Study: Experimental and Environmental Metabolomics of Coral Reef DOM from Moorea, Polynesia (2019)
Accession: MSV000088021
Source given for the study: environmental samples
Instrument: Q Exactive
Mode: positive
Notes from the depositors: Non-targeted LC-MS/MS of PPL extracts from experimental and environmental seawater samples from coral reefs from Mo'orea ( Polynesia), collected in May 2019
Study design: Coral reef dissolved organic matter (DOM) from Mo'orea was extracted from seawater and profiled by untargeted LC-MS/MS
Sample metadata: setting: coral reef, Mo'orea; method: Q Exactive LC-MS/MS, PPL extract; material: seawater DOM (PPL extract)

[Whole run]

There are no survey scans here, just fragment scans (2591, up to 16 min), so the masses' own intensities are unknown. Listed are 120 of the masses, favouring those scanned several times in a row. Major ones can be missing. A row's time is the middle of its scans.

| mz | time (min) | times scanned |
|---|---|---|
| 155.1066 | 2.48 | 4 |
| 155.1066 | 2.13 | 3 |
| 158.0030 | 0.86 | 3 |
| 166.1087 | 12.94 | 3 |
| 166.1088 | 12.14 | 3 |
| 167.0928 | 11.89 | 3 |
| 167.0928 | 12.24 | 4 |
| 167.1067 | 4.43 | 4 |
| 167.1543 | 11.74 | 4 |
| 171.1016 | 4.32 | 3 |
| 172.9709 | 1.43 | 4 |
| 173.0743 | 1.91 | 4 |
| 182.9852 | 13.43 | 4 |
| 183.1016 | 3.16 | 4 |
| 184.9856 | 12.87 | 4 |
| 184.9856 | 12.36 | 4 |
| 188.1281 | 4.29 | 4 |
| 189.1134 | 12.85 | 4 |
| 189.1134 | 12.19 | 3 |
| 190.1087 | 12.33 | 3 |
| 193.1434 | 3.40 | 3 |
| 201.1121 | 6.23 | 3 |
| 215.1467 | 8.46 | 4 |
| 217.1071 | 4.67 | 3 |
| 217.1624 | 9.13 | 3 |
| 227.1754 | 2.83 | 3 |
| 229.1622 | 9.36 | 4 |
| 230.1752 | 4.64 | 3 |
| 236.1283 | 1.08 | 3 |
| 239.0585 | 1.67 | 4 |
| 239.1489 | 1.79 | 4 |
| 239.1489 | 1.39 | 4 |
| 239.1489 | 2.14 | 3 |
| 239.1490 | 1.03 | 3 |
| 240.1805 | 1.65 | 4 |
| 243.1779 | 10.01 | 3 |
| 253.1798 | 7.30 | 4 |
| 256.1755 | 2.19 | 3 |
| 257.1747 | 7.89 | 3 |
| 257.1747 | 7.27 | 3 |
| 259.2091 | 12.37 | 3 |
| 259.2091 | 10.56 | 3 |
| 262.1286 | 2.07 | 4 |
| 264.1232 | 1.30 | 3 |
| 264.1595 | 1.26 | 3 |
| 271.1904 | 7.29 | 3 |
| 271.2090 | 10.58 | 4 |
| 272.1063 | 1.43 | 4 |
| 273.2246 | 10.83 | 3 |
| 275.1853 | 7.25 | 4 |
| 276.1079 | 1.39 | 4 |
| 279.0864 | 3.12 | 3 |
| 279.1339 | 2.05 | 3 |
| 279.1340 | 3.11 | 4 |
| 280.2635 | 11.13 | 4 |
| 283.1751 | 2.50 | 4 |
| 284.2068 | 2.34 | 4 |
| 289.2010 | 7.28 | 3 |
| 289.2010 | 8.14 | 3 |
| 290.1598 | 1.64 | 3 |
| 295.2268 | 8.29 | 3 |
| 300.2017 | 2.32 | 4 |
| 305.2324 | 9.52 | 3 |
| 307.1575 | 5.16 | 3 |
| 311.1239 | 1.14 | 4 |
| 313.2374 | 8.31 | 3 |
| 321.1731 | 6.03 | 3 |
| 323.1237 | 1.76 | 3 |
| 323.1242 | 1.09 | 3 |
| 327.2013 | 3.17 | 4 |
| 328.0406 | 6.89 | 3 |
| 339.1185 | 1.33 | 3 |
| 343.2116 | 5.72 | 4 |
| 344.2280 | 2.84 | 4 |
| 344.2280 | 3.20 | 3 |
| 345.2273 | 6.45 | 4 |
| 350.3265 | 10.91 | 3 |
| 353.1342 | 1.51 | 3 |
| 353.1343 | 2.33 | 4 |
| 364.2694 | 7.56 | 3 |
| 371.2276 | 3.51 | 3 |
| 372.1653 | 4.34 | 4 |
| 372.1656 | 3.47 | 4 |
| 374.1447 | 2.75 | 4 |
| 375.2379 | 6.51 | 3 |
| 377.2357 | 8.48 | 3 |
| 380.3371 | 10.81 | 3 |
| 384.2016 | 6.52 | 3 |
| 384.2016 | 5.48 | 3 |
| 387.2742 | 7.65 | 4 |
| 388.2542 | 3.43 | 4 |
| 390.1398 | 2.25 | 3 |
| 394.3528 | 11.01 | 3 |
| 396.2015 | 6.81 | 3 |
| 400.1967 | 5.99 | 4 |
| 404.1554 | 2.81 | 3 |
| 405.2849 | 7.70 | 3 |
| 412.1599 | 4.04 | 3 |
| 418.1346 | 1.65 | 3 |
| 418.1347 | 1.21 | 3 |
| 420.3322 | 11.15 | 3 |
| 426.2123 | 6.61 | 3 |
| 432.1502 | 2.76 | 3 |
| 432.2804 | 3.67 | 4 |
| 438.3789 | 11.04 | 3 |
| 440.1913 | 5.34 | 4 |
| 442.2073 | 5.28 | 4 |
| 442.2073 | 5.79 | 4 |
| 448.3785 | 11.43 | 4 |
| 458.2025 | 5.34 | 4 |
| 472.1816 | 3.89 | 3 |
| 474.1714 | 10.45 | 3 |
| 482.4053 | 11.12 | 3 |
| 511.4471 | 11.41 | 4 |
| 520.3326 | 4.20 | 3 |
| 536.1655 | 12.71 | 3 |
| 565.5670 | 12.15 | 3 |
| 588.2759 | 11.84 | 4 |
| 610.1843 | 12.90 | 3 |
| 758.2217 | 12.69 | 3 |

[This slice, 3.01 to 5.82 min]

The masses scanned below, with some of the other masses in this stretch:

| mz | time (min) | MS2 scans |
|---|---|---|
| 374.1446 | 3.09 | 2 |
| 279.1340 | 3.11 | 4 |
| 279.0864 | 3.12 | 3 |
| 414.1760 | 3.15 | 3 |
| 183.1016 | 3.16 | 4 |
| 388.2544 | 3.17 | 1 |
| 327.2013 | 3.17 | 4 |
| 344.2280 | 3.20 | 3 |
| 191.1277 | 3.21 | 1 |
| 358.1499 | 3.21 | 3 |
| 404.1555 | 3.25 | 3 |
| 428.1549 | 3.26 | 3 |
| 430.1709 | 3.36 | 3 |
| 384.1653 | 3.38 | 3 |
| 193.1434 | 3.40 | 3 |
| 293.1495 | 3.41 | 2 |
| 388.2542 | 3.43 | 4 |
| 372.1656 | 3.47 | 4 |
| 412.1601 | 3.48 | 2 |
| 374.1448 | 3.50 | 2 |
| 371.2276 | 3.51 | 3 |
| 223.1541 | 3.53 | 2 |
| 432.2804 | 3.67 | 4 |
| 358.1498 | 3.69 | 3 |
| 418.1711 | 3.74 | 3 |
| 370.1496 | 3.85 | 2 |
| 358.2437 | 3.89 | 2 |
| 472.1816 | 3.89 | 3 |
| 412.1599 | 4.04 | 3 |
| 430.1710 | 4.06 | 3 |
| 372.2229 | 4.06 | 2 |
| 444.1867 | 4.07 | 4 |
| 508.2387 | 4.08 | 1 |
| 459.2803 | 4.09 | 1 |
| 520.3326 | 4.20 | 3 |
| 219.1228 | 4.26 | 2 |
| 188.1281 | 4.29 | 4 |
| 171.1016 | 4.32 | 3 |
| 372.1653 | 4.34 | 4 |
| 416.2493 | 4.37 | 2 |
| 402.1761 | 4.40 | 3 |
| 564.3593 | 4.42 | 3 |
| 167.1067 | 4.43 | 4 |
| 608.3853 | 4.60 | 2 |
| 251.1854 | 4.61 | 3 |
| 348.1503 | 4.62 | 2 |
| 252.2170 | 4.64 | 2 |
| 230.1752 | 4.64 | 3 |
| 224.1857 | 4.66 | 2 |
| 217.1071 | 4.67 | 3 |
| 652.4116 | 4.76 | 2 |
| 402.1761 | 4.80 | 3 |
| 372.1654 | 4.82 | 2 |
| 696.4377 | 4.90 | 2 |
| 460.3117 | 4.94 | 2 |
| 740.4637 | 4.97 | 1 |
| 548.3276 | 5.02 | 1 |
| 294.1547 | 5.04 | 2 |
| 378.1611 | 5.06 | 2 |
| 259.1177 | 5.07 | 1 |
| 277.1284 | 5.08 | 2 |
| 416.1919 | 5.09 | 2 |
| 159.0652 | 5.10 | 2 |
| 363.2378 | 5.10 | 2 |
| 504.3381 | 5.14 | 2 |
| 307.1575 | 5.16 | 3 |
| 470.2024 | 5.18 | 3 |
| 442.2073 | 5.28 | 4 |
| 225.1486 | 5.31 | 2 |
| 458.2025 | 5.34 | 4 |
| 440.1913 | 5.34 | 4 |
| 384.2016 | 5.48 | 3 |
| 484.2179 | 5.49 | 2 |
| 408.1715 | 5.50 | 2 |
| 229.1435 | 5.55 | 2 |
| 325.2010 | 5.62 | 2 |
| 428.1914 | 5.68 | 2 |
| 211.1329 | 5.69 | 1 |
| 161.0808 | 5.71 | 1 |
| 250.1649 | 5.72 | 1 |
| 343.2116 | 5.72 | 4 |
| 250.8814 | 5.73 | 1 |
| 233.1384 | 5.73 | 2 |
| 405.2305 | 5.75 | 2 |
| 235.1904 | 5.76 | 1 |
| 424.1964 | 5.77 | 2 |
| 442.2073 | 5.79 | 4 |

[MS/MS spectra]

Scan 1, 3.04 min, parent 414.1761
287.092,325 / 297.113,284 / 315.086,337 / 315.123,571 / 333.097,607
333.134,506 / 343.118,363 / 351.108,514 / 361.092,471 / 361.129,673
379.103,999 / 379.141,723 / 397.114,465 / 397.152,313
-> Ion C19H28NO9+, likely [M+NH4]+ of C19H24O9; structure open.
Peak formulas, by exact mass: 361.129 C19H21O7+ (2 H2O + NH3 lost); 351.108 C17H19O8+; 343.118 C19H19O6+; 333.134 C18H21O6+; 333.097 C17H17O7+; 315.123 C18H19O5+; 315.086 C17H15O6+; 297.113 C18H17O4+; 287.092 C16H15O5+

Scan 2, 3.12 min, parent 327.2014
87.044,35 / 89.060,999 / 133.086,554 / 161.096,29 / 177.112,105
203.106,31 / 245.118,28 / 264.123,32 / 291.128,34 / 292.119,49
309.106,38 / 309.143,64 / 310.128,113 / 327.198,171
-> [M+H]+ of C14H30O8; a weak lead is heptaethylene glycol, OCCOCCOCCOCCOCCOCCOCCO or something close to it.
Peak formulas, by exact mass: 327.198 C14H31O8+ precursor; 177.112 C8H17O4+ (C6H14O4 lost); 133.086 C6H13O3+ (C8H18O5 lost); 89.060 C4H9O2+
Possible structures for C14H30O8 [M+H]+ (probability): heptaethylene glycol, OCCOCCOCCOCCOCCOCCOCCO: 0.14; other: 0.86

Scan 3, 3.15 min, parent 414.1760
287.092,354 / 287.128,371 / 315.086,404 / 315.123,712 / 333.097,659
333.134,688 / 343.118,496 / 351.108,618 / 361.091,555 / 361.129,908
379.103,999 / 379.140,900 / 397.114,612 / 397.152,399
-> Ion C19H28NO9+, likely [M+NH4]+ of C19H24O9; structure open.
Peak formulas, by exact mass: 379.140 C19H23O8+ (H2O + NH3 lost); 361.129 C19H21O7+ (2 H2O + NH3 lost); 351.108 C17H19O8+; 343.118 C19H19O6+; 333.134 C18H21O6+; 333.097 C17H17O7+; 315.123 C18H19O5+; 315.086 C17H15O6+; 287.128 C17H19O4+; 287.092 C16H15O5+

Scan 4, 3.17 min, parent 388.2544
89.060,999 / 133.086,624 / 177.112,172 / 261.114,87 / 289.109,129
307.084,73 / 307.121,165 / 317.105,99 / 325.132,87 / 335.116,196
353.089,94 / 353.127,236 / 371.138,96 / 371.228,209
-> [M+NH4]+ of C16H34O9; best candidate, uncertain: Octaethylene glycol, OCCOCCOCCOCCOCCOCCOCCOCCO.
Peak formulas, by exact mass: 371.228 C16H35O9+ (NH3 lost); 177.112 C8H17O4+; 133.086 C6H13O3+; 89.060 C4H9O2+
Possible structures for C16H34O9 [M+NH4]+ (probability): Octaethylene glycol, OCCOCCOCCOCCOCCOCCOCCOCCO: 0.60; other: 0.40

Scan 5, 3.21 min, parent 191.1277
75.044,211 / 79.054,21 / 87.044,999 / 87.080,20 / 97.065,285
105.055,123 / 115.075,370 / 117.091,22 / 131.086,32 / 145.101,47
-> Composition C9H19O4+; not identified further.
Peak formulas, by exact mass: 115.075 C6H11O2+ (C3H8O2 lost); 105.055 C4H9O3+ (C5H10O lost); 97.065 C6H9O+; 87.044 C4H7O2+ (C5H12O2 lost); 75.044 C3H7O2+ (C6H12O2 lost)

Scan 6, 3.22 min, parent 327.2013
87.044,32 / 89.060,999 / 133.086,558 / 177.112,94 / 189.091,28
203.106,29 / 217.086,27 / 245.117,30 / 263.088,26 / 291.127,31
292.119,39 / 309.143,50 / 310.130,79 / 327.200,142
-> [M+H]+ of C14H30O8; probably heptaethylene glycol, OCCOCCOCCOCCOCCOCCOCCO or a near isomer.
Peak formulas, by exact mass: 327.200 C14H31O8+ precursor; 177.112 C8H17O4+ (C6H14O4 lost); 133.086 C6H13O3+ (C8H18O5 lost); 89.060 C4H9O2+
Possible structures for C14H30O8 [M+H]+ (probability): heptaethylene glycol, OCCOCCOCCOCCOCCOCCOCCO: 0.14; other: 0.86

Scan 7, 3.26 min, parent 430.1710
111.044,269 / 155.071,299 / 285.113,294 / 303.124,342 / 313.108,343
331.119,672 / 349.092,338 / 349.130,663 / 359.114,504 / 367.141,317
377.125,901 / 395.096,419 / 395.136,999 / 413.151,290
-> Ion C19H28NO10+, likely [M+NH4]+ of C19H24O10; structure open.

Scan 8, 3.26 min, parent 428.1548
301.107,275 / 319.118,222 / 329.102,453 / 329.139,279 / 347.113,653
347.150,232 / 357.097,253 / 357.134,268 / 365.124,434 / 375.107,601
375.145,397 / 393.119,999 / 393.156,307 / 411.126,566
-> Ion C19H26NO10+, likely [M+NH4]+ of C19H22O10; structure open.
Peak formulas, by exact mass: 393.119 C19H21O9+ (H2O + NH3 lost); 375.107 C19H19O8+ (2 H2O + NH3 lost); 365.124 C18H21O8+ (CH5NO2 lost); 357.097 C19H17O7+; 347.113 C18H19O7+; 329.102 C18H17O6+; 319.118 C17H19O6+ (C2H7NO4 lost); 301.107 C17H17O5+

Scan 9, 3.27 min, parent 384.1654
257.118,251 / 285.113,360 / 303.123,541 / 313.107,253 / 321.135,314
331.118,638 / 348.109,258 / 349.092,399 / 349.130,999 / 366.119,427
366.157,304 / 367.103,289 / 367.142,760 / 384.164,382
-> Ion C18H26NO8+, likely [M+NH4]+ of C18H22O8; structure open.

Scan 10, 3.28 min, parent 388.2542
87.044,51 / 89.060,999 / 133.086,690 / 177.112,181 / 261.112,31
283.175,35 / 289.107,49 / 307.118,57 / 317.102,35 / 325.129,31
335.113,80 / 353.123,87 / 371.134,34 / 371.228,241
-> [M+NH4]+ of C16H34O9; best candidate, uncertain: Octaethylene glycol, OCCOCCOCCOCCOCCOCCOCCOCCO. Likely class: Organooxygen compounds.
Peak formulas, by exact mass: 371.228 C16H35O9+ (NH3 lost); 177.112 C8H17O4+; 133.086 C6H13O3+; 89.060 C4H9O2+; 87.044 C4H7O2+
Possible structures for C16H34O9 [M+NH4]+ (probability): Octaethylene glycol, OCCOCCOCCOCCOCCOCCOCCOCCO: 0.61; other: 0.39

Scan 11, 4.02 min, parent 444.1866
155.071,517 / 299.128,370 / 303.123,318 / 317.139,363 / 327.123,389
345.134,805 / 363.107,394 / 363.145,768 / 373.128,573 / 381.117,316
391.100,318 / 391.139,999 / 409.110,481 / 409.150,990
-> Ion C20H30NO10+, likely [M+NH4]+ of C20H26O10; structure open.
Peak formulas, by exact mass: 409.150 C20H25O9+ (H2O + NH3 lost); 391.139 C20H23O8+ (2 H2O + NH3 lost); 381.117 C18H21O9+; 373.128 C20H21O7+; 363.145 C19H23O7+; 363.107 C18H19O8+; 345.134 C19H21O6+; 327.123 C19H19O5+; 317.139 C18H21O5+; 303.123 C17H19O5+; 299.128 C18H19O4+; 155.071 C8H11O3+

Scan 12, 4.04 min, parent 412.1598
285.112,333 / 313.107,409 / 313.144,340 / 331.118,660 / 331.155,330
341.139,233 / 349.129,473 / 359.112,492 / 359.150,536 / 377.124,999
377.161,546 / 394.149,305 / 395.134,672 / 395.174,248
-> Composition C19H26NO9+; not identified further.
Peak formulas, by exact mass: 395.134 C19H23O9+ (NH3 lost); 394.149 C19H24NO8+ (H2O lost); 377.124 C19H21O8+ (H2O + NH3 lost); 359.112 C19H19O7+ (2 H2O + NH3 lost); 349.129 C18H21O7+ (CH5NO2 lost); 331.118 C18H19O6+; 313.107 C18H17O5+; 285.112 C17H17O4+

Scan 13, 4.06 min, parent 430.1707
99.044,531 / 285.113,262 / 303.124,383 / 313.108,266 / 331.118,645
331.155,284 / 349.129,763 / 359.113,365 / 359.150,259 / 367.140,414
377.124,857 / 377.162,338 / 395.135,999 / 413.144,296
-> Ion C19H28NO10+, likely [M+NH4]+ of C19H24O10; structure open.
Peak formulas, by exact mass: 413.144 C19H25O10+ (NH3 lost); 395.135 C19H23O9+ (H2O + NH3 lost); 377.124 C19H21O8+ (2 H2O + NH3 lost); 359.113 C19H19O7+; 349.129 C18H21O7+; 331.118 C18H19O6+; 313.108 C18H17O5+; 285.113 C17H17O4+; 99.044 C5H7O2+

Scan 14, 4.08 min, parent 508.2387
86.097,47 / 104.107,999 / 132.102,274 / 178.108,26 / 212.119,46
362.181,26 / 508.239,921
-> Level 4: C22H38NO12+.

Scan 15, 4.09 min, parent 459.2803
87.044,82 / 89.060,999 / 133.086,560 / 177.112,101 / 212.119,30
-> C20H42O11, seen as [M+H]+; assigned to decaethylene glycol, OCCOCCOCCOCCOCCOCCOCCOCCOCCOCCO.
Peak formulas, by exact mass: 177.112 C8H17O4+; 133.086 C6H13O3+; 89.060 C4H9O2+; 87.044 C4H7O2+
Possible structures for C20H42O11 [M+H]+ (probability): decaethylene glycol, OCCOCCOCCOCCOCCOCCOCCOCCOCCOCCO: 0.91; other: 0.09

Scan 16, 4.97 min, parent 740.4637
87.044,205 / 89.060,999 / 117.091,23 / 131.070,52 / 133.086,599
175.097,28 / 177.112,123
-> [M+NH4]+ of C32H66O17, probably HO-PEG16-OH, OCCOCCOCCOCCOCCOCCOCCOCCOCCOCCOCCOCCOCCOCCOCCOCCO.
Peak formulas, by exact mass: 177.112 C8H17O4+; 133.086 C6H13O3+; 131.070 C6H11O3+; 89.060 C4H9O2+; 87.044 C4H7O2+
Possible structures for C32H66O17 [M+NH4]+ (probability): HO-PEG16-OH, OCCOCCOCCOCCOCCOCCOCCOCCOCCOCCOCCOCCOCCOCCOCCOCCO: 0.84; other: 0.16

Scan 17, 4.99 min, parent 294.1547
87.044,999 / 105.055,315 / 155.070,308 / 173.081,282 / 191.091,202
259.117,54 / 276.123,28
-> [M+NH4]+ of C12H20O7; best candidate, uncertain: 3R-[3R-(3R-Hydroxybutyryloxy)-butyryloxy)buteric acid, CC(O)CC(=O)OC(C)CC(=O)OC(C)CC(=O)O.
Peak formulas, by exact mass: 259.117 C12H19O6+ (H2O + NH3 lost); 191.091 C8H15O5+ (C4H9NO2 lost); 173.081 C8H13O4+ (C4H11NO3 lost); 155.070 C8H11O3+; 105.055 C4H9O3+ (C8H15NO4 lost); 87.044 C4H7O2+
Possible structures for C12H20O7 [M+NH4]+ (probability): 3R-[3R-(3R-Hydroxybutyryloxy)-butyryloxy)buteric acid, CC(O)CC(=O)OC(C)CC(=O)OC(C)CC(=O)O: 0.70; other: 0.30

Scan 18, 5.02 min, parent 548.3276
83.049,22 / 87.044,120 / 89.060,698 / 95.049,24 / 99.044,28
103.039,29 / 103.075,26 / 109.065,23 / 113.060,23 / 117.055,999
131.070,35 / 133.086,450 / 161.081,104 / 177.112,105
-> [M+NH4]+ of C23H46O13, probably COC(=O)COCCOCCOCCOCCOCCOCCOCCOCCOCCOCCO. Likely class: Carboxylic acids and derivatives.
Peak formulas, by exact mass: 177.112 C8H17O4+; 161.081 C7H13O4+; 133.086 C6H13O3+; 117.055 C5H9O3+; 89.060 C4H9O2+; 87.044 C4H7O2+
Possible structures for C23H46O13 [M+NH4]+ (probability): COC(=O)COCCOCCOCCOCCOCCOCCOCCOCCOCCOCCO: 0.72; O=C(O)CCOCCOCCOCCOCCOCCOCCOCCOCCOCCOCCO: 0.04; other: 0.24

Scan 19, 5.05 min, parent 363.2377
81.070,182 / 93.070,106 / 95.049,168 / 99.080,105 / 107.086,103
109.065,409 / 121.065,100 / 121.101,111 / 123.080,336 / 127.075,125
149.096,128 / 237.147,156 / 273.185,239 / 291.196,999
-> Ion C18H35O7+, likely [M+H]+ of C18H34O7; structure open.
Peak formulas, by exact mass: 291.196 C18H27O3+; 273.185 C18H25O2+; 149.096 C10H13O+; 127.075 C7H11O2+; 123.080 C8H11O+; 121.101 C9H13+; 121.065 C8H9O+; 109.065 C7H9O+; 107.086 C8H11+; 99.080 C6H11O+; 95.049 C6H7O+; 93.070 C7H9+; 81.070 C6H9+

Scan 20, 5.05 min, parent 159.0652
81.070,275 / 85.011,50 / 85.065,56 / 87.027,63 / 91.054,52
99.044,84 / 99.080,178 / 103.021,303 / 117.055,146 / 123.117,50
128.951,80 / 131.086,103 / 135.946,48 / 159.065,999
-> Ion C7H11O4+, likely [M+H]+ of C7H10O4; structure open.

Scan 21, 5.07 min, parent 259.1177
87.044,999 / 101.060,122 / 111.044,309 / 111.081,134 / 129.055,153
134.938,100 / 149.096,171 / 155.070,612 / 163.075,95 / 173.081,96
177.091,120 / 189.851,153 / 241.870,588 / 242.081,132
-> Ion C12H19O6+, likely [M+H]+ of C12H18O6; structure open.
Peak formulas, by exact mass: 177.091 C11H13O2+; 173.081 C8H13O4+ (C4H6O2 lost); 163.075 C10H11O2+; 155.070 C8H11O3+ (C4H8O3 lost); 149.096 C10H13O+ (C2H6O5 lost); 129.055 C6H9O3+ (C6H10O3 lost); 111.081 C7H11O+ (C5H8O5 lost); 111.044 C6H7O2+ (C6H12O4 lost); 101.060 C5H9O2+ (C7H10O4 lost); 87.044 C4H7O2+ (C8H12O4 lost)

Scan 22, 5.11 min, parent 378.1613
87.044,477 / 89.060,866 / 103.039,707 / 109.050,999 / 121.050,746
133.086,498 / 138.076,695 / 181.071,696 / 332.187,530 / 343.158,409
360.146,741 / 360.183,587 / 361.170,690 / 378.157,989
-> Fragments with one fitting formula: 133.086 C6H13O3+, 121.050 C4H9O4+, 109.050 C3H9O4+, 103.039 C4H7O3+, 89.060 C4H9O2+, 87.044 C4H7O2+. Candidate ion formulas, none certain: C12H28NO12+, score 0.18. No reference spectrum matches.

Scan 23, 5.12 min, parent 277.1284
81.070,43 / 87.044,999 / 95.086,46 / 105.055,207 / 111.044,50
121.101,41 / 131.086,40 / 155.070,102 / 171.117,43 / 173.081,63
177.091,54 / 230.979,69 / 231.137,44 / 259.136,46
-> Appears at about the same time as scan 17, and the two masses fit one molecule, C12H20O7, as [M+NH4]+ there and [M+H]+ here. [M+H]+ of C12H20O7; a weak lead is 3R-[3R-(3R-Hydroxybutyryloxy)-butyryloxy)buteric acid, CC(O)CC(=O)OC(C)CC(=O)OC(C)CC(=O)O or something close to it.
Peak formulas, by exact mass: 177.091 C11H13O2+; 173.081 C8H13O4+ (C4H8O3 lost); 155.070 C8H11O3+ (C4H10O4 lost); 121.101 C9H13+ (C3H8O7 lost); 111.044 C6H7O2+ (C6H14O5 lost); 105.055 C4H9O3+ (C8H12O4 lost); 95.086 C7H11+ (C5H10O7 lost); 87.044 C4H7O2+ (C8H14O5 lost); 81.070 C6H9+ (C6H12O7 lost)
Possible structures (probability): 3R-[3R-(3R-Hydroxybutyryloxy)-butyryloxy)buteric acid, CC(O)CC(=O)OC(C)CC(=O)OC(C)CC(=O)O as [M+H]+: 0.43; CC(O)CC(=O)OCC(O)C(O)COC(=O)CC(C)O as [M+H-H2O]+: 0.04; other: 0.53

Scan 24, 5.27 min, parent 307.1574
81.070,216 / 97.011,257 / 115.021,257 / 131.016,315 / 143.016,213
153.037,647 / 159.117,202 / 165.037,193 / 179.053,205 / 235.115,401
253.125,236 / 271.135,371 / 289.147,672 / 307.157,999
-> The ion is best explained as C14H27O5S+.
Peak formulas, by exact mass: 307.157 C14H27O5S+ precursor; 289.147 C14H25O4S+ (H2O lost); 253.125 C14H21O2S+ (3 H2O lost); 235.115 C14H19OS+; 165.037 C9H9OS+; 159.117 C12H15+; 153.037 C8H9OS+; 143.016 C6H7O2S+; 131.016 C5H7O2S+ (C9H20O3 lost); 115.021 C5H7OS+ (C9H20O4 lost); 97.011 C5H5S+; 81.070 C6H9+

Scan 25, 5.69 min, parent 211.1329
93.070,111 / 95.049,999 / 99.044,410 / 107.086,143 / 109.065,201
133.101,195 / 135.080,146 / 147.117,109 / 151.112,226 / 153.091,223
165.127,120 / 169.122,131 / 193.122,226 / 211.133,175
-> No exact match. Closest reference: Dihydrojasmonic Acid, CCCCCC1C(=O)CCC1CC(=O)O ([M+H-H2O]+ 195.1380), shifted by +15.9949 (+O). 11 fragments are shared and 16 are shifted. That gives C12H19O3+. The formula is firmer than the structure.
Peak formulas, by exact mass: 211.133 C12H19O3+ precursor; 193.122 C12H17O2+ (H2O lost); 169.122 C10H17O2+ (C2H2O lost); 165.127 C11H17O+ (CH2O2 lost); 153.091 C9H13O2+ (C3H6O lost); 151.112 C10H15O+ (C2H4O2 lost); 135.080 C9H11O+ (C3H8O2 lost); 133.101 C10H13+ (C2H6O3 lost); 109.065 C7H9O+ (C5H10O2 lost); 107.086 C8H11+ (C4H8O3 lost); 99.044 C5H7O2+ (C7H12O lost); 95.049 C6H7O+ (C6H12O2 lost); 93.070 C7H9+ (C5H10O3 lost)

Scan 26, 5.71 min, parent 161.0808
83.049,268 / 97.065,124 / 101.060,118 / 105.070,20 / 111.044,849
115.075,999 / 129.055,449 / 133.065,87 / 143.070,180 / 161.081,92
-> Composition C7H13O4+; not identified further.
Peak formulas, by exact mass: 161.081 C7H13O4+ precursor; 143.070 C7H11O3+ (H2O lost); 129.055 C6H9O3+ (CH4O lost); 115.075 C6H11O2+ (CH2O2 lost); 111.044 C6H7O2+; 101.060 C5H9O2+ (C2H4O2 lost); 97.065 C6H9O+ (CH2O2 + H2O lost); 83.049 C5H7O+ (C2H6O3 lost)

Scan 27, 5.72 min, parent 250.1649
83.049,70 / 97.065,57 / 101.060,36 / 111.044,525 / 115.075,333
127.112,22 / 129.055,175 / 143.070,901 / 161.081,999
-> Ion C11H24NO5+, likely [M+NH4]+ of C11H20O5; structure open.
Peak formulas, by exact mass: 161.081 C7H13O4+ (C4H11NO lost); 129.055 C6H9O3+; 115.075 C6H11O2+ (C5H13NO3 lost); 111.044 C6H7O2+; 97.065 C6H9O+; 83.049 C5H7O+
Possible structures for C11H20O5 [M+NH4]+ (probability): 7-(4-hydroxybutoxy)-7-oxoheptanoic acid, O=C(O)CCCCCC(=O)OCCCCO: 0.11; 6-O-(4-hydroxybutyl) 1-O-methyl hexanedioate, COC(=O)CCCCC(=O)OCCCCO: 0.08; other: 0.81

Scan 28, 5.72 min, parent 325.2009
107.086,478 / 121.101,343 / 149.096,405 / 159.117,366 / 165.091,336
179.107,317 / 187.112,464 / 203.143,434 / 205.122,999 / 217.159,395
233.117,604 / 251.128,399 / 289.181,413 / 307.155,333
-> Composition C18H29O5+; not identified further.
Peak formulas, by exact mass: 289.181 C18H25O3+ (2 H2O lost); 251.128 C14H19O4+ (C4H10O lost); 217.159 C15H21O+ (C3H8O4 lost); 205.122 C13H17O2+ (C5H12O3 lost); 203.143 C14H19O+ (C4H10O4 lost); 179.107 C11H15O2+ (C7H14O3 lost); 165.091 C10H13O2+ (C8H16O3 lost); 159.117 C12H15+ (C6H14O5 lost); 149.096 C10H13O+ (C8H16O4 lost); 121.101 C9H13+; 107.086 C8H11+

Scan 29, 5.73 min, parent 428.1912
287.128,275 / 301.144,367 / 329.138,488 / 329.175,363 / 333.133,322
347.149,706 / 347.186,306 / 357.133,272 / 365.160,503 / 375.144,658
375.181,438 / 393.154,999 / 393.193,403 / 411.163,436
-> Ion C20H30NO9+, likely [M+NH4]+ of C20H26O9; structure open.
Peak formulas, by exact mass: 393.154 C20H25O8+ (H2O + NH3 lost); 375.144 C20H23O7+ (2 H2O + NH3 lost); 365.160 C19H25O7+ (CH5NO2 lost); 357.133 C20H21O6+; 347.149 C19H23O6+; 333.133 C18H21O6+; 329.138 C19H21O5+; 301.144 C18H21O4+; 287.128 C17H19O4+

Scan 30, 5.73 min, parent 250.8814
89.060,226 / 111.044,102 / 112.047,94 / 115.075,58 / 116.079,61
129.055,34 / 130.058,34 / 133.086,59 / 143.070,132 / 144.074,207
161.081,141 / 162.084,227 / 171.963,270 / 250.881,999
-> Formula: undetermined. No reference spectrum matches.

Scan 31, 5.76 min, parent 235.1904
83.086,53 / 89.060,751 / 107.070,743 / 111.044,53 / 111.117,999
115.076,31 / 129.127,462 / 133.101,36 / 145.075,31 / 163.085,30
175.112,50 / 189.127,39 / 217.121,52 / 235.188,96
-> Ion C12H27O4+, likely [M+H]+ of C12H26O4; structure open.
Peak formulas, by exact mass: 235.188 C12H27O4+ precursor; 129.127 C8H17O+ (C4H10O3 lost); 111.117 C8H15+; 107.070 C4H11O3+ (C8H16O lost); 89.060 C4H9O2+ (C8H18O2 lost); 83.086 C6H11+
Possible structures for C12H26O4 [M+H]+ (probability): 8-[2-(2-hydroxyethoxy)ethoxy]octan-1-ol, OCCCCCCCCOCCOCCO: 0.10; other: 0.90

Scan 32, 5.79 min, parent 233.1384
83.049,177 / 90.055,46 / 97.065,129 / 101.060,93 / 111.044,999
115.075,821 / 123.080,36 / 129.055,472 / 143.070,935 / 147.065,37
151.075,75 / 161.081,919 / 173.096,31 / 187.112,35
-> Elutes with scan 27, and the two masses fit one molecule, C11H20O5, as [M+NH4]+ there and [M+H]+ here. The ion is then C11H21O5+.
Peak formulas, by exact mass: 161.081 C7H13O4+ (C4H8O lost); 151.075 C9H11O2+; 143.070 C7H11O3+ (C4H10O2 lost); 129.055 C6H9O3+ (C5H12O2 lost); 115.075 C6H11O2+ (C5H10O3 lost); 111.044 C6H7O2+; 101.060 C5H9O2+ (C6H12O3 lost); 97.065 C6H9O+ (C5H12O4 lost); 83.049 C5H7O+ (C6H14O4 lost)
Possible structures for C11H20O5 [M+H]+ (probability): 6-O-(4-hydroxybutyl) 1-O-methyl hexanedioate, COC(=O)CCCCC(=O)OCCCCO: 0.15; 7-(4-hydroxybutoxy)-7-oxoheptanoic acid, O=C(O)CCCCCC(=O)OCCCCO: 0.09; 7-(3-hydroxybutoxy)-7-oxoheptanoic acid, CC(O)CCOC(=O)CCCCCC(=O)O: 0.04; other: 0.72

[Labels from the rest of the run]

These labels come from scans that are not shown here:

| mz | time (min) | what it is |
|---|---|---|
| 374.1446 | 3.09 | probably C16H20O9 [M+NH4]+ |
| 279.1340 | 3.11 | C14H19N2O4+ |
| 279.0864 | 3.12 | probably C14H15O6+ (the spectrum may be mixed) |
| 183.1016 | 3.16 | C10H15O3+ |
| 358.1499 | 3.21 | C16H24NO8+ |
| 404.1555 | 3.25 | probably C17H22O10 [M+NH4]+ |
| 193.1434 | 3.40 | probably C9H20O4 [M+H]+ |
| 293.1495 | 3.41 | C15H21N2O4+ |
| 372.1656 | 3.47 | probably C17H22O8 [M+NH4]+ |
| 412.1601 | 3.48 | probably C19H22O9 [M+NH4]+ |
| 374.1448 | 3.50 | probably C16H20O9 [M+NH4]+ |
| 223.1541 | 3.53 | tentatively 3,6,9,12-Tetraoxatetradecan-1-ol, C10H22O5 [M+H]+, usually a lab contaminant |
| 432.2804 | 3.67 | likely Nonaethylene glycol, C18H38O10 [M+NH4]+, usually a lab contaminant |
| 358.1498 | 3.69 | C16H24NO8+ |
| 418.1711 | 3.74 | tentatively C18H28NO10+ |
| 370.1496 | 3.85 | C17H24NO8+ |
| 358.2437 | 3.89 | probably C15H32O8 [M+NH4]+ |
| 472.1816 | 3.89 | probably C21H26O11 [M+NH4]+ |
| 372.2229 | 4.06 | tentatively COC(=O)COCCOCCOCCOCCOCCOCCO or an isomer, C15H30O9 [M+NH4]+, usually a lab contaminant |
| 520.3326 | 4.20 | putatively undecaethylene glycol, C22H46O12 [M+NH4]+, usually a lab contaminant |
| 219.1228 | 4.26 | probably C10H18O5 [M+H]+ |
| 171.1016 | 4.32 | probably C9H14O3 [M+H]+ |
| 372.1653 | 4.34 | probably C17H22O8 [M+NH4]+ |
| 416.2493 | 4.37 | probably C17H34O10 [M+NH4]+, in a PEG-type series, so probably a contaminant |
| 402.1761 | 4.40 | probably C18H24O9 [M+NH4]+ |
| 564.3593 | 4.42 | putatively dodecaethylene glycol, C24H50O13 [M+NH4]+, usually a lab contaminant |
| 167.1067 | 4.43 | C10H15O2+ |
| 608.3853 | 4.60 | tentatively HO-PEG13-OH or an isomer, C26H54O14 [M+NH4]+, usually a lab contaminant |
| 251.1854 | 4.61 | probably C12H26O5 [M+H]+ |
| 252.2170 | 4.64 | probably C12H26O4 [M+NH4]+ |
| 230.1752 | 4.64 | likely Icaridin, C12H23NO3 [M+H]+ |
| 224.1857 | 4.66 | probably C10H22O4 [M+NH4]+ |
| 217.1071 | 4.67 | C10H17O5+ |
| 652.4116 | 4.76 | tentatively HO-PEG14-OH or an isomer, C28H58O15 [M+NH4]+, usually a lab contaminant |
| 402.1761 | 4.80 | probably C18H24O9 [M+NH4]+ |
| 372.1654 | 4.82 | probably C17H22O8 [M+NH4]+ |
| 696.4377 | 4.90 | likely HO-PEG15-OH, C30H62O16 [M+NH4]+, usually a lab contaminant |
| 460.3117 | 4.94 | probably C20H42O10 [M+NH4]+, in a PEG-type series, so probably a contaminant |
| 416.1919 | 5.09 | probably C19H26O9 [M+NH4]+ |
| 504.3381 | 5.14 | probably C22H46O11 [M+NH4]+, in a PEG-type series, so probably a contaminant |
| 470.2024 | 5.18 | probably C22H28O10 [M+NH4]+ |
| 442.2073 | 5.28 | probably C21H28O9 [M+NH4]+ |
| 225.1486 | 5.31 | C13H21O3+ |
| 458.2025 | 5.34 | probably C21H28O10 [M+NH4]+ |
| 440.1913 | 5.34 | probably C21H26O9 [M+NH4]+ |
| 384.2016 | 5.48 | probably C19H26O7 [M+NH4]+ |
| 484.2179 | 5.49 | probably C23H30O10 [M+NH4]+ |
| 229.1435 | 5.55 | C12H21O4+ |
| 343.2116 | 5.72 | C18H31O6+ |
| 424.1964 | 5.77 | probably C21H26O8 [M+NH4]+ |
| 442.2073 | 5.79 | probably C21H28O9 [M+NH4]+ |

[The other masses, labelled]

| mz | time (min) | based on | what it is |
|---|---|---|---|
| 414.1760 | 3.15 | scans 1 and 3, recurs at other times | probably C19H24O9 [M+NH4]+ (perhaps background, or a peak's tail) |
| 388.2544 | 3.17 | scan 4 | tentatively Octaethylene glycol, C16H34O9 [M+NH4]+, usually a lab contaminant |
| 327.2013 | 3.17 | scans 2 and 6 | likely heptaethylene glycol or an isomer, C14H30O8 [M+H]+, usually a lab contaminant |
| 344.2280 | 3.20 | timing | probably [M+NH4]+ of the molecule that gives 327.2013 (likely heptaethylene glycol or an isomer), usually a lab contaminant |
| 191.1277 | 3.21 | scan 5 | C9H19O4+ |
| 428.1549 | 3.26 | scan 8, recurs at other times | probably C19H22O10 [M+NH4]+ (perhaps background, or a peak's tail) |
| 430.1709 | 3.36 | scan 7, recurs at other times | probably C19H24O10 [M+NH4]+ (perhaps background, or a peak's tail) |
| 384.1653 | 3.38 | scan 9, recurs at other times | probably C18H22O8 [M+NH4]+ (perhaps background, or a peak's tail) |
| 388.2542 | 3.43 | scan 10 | tentatively Octaethylene glycol, C16H34O9 [M+NH4]+, usually a lab contaminant |
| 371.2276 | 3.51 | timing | probably [M+H]+ of the molecule that gives 388.2542 (tentatively Octaethylene glycol), usually a lab contaminant |
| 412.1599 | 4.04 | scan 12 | C19H26NO9+ |
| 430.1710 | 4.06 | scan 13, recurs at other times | probably C19H24O10 [M+NH4]+ (perhaps background, or a peak's tail) |
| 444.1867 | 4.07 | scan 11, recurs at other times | probably C20H26O10 [M+NH4]+ (perhaps background, or a peak's tail) |
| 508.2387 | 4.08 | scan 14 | C22H38NO12+ |
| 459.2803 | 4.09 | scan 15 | decaethylene glycol, C20H42O11 [M+H]+, usually a lab contaminant |
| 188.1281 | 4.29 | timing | probably [M+NH4]+ of the molecule that gives 171.1016 (C9H14O3) |
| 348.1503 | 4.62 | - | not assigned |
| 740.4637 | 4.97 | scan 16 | likely HO-PEG16-OH, C32H66O17 [M+NH4]+, usually a lab contaminant |
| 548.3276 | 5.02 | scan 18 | likely COC(=O)COCCOCCOCCOCCOCCOCCOCCOCCOCCOCCO, C23H46O13 [M+NH4]+, usually a lab contaminant |
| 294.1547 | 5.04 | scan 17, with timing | probably [M+NH4]+ of the molecule that gives 277.1284 (C12H20O7) |
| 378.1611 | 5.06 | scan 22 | not assigned |
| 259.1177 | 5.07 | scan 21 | probably C12H18O6 [M+H]+ |
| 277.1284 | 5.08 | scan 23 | tentatively 3R-[3R-(3R-Hydroxybutyryloxy)-butyryloxy)buteric acid or an isomer, C12H20O7 [M+H]+ |
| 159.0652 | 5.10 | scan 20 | probably C7H10O4 [M+H]+ |
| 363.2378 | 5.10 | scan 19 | probably C18H34O7 [M+H]+ |
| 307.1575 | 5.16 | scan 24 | C14H27O5S+ |
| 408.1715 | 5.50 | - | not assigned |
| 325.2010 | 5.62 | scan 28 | C18H29O5+ |
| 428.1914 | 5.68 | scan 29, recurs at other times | probably C20H26O9 [M+NH4]+ (perhaps background, or a peak's tail) |
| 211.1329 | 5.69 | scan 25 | C12H19O3+ |
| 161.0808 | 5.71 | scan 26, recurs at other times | C7H13O4+ (perhaps background, or a peak's tail) |
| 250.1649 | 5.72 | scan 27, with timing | probably [M+NH4]+ of the molecule that gives 233.1384 (C11H20O5) |
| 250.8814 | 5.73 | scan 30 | not assigned |
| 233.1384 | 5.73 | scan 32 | probably C11H20O5 [M+H]+ |
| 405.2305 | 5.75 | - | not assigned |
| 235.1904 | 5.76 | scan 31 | probably C12H26O4 [M+H]+ |

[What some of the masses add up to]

- At 3.17 min, 2 masses probably come from one molecule, likely heptaethylene glycol or an isomer (C14H30O8), usually a lab contaminant: 327.2013 [M+H]+ and 344.2280 [M+NH4]+.
- At 3.43 min, 2 masses probably come from one molecule, tentatively Octaethylene glycol (C16H34O9), usually a lab contaminant: 388.2542 [M+NH4]+ and 371.2276 [M+H]+.
- At 4.32 min, 2 masses probably come from one molecule, C9H14O3: 171.1016 [M+H]+ and 188.1281 [M+NH4]+.
- At 5.08 min, 2 masses probably come from one molecule, tentatively 3R-[3R-(3R-Hydroxybutyryloxy)-butyryloxy)buteric acid or an isomer (C12H20O7): 277.1284 [M+H]+ and 294.1547 [M+NH4]+.
- At 5.73 min, 2 masses probably come from one molecule, C11H20O5: 233.1384 [M+H]+ and 250.1649 [M+NH4]+.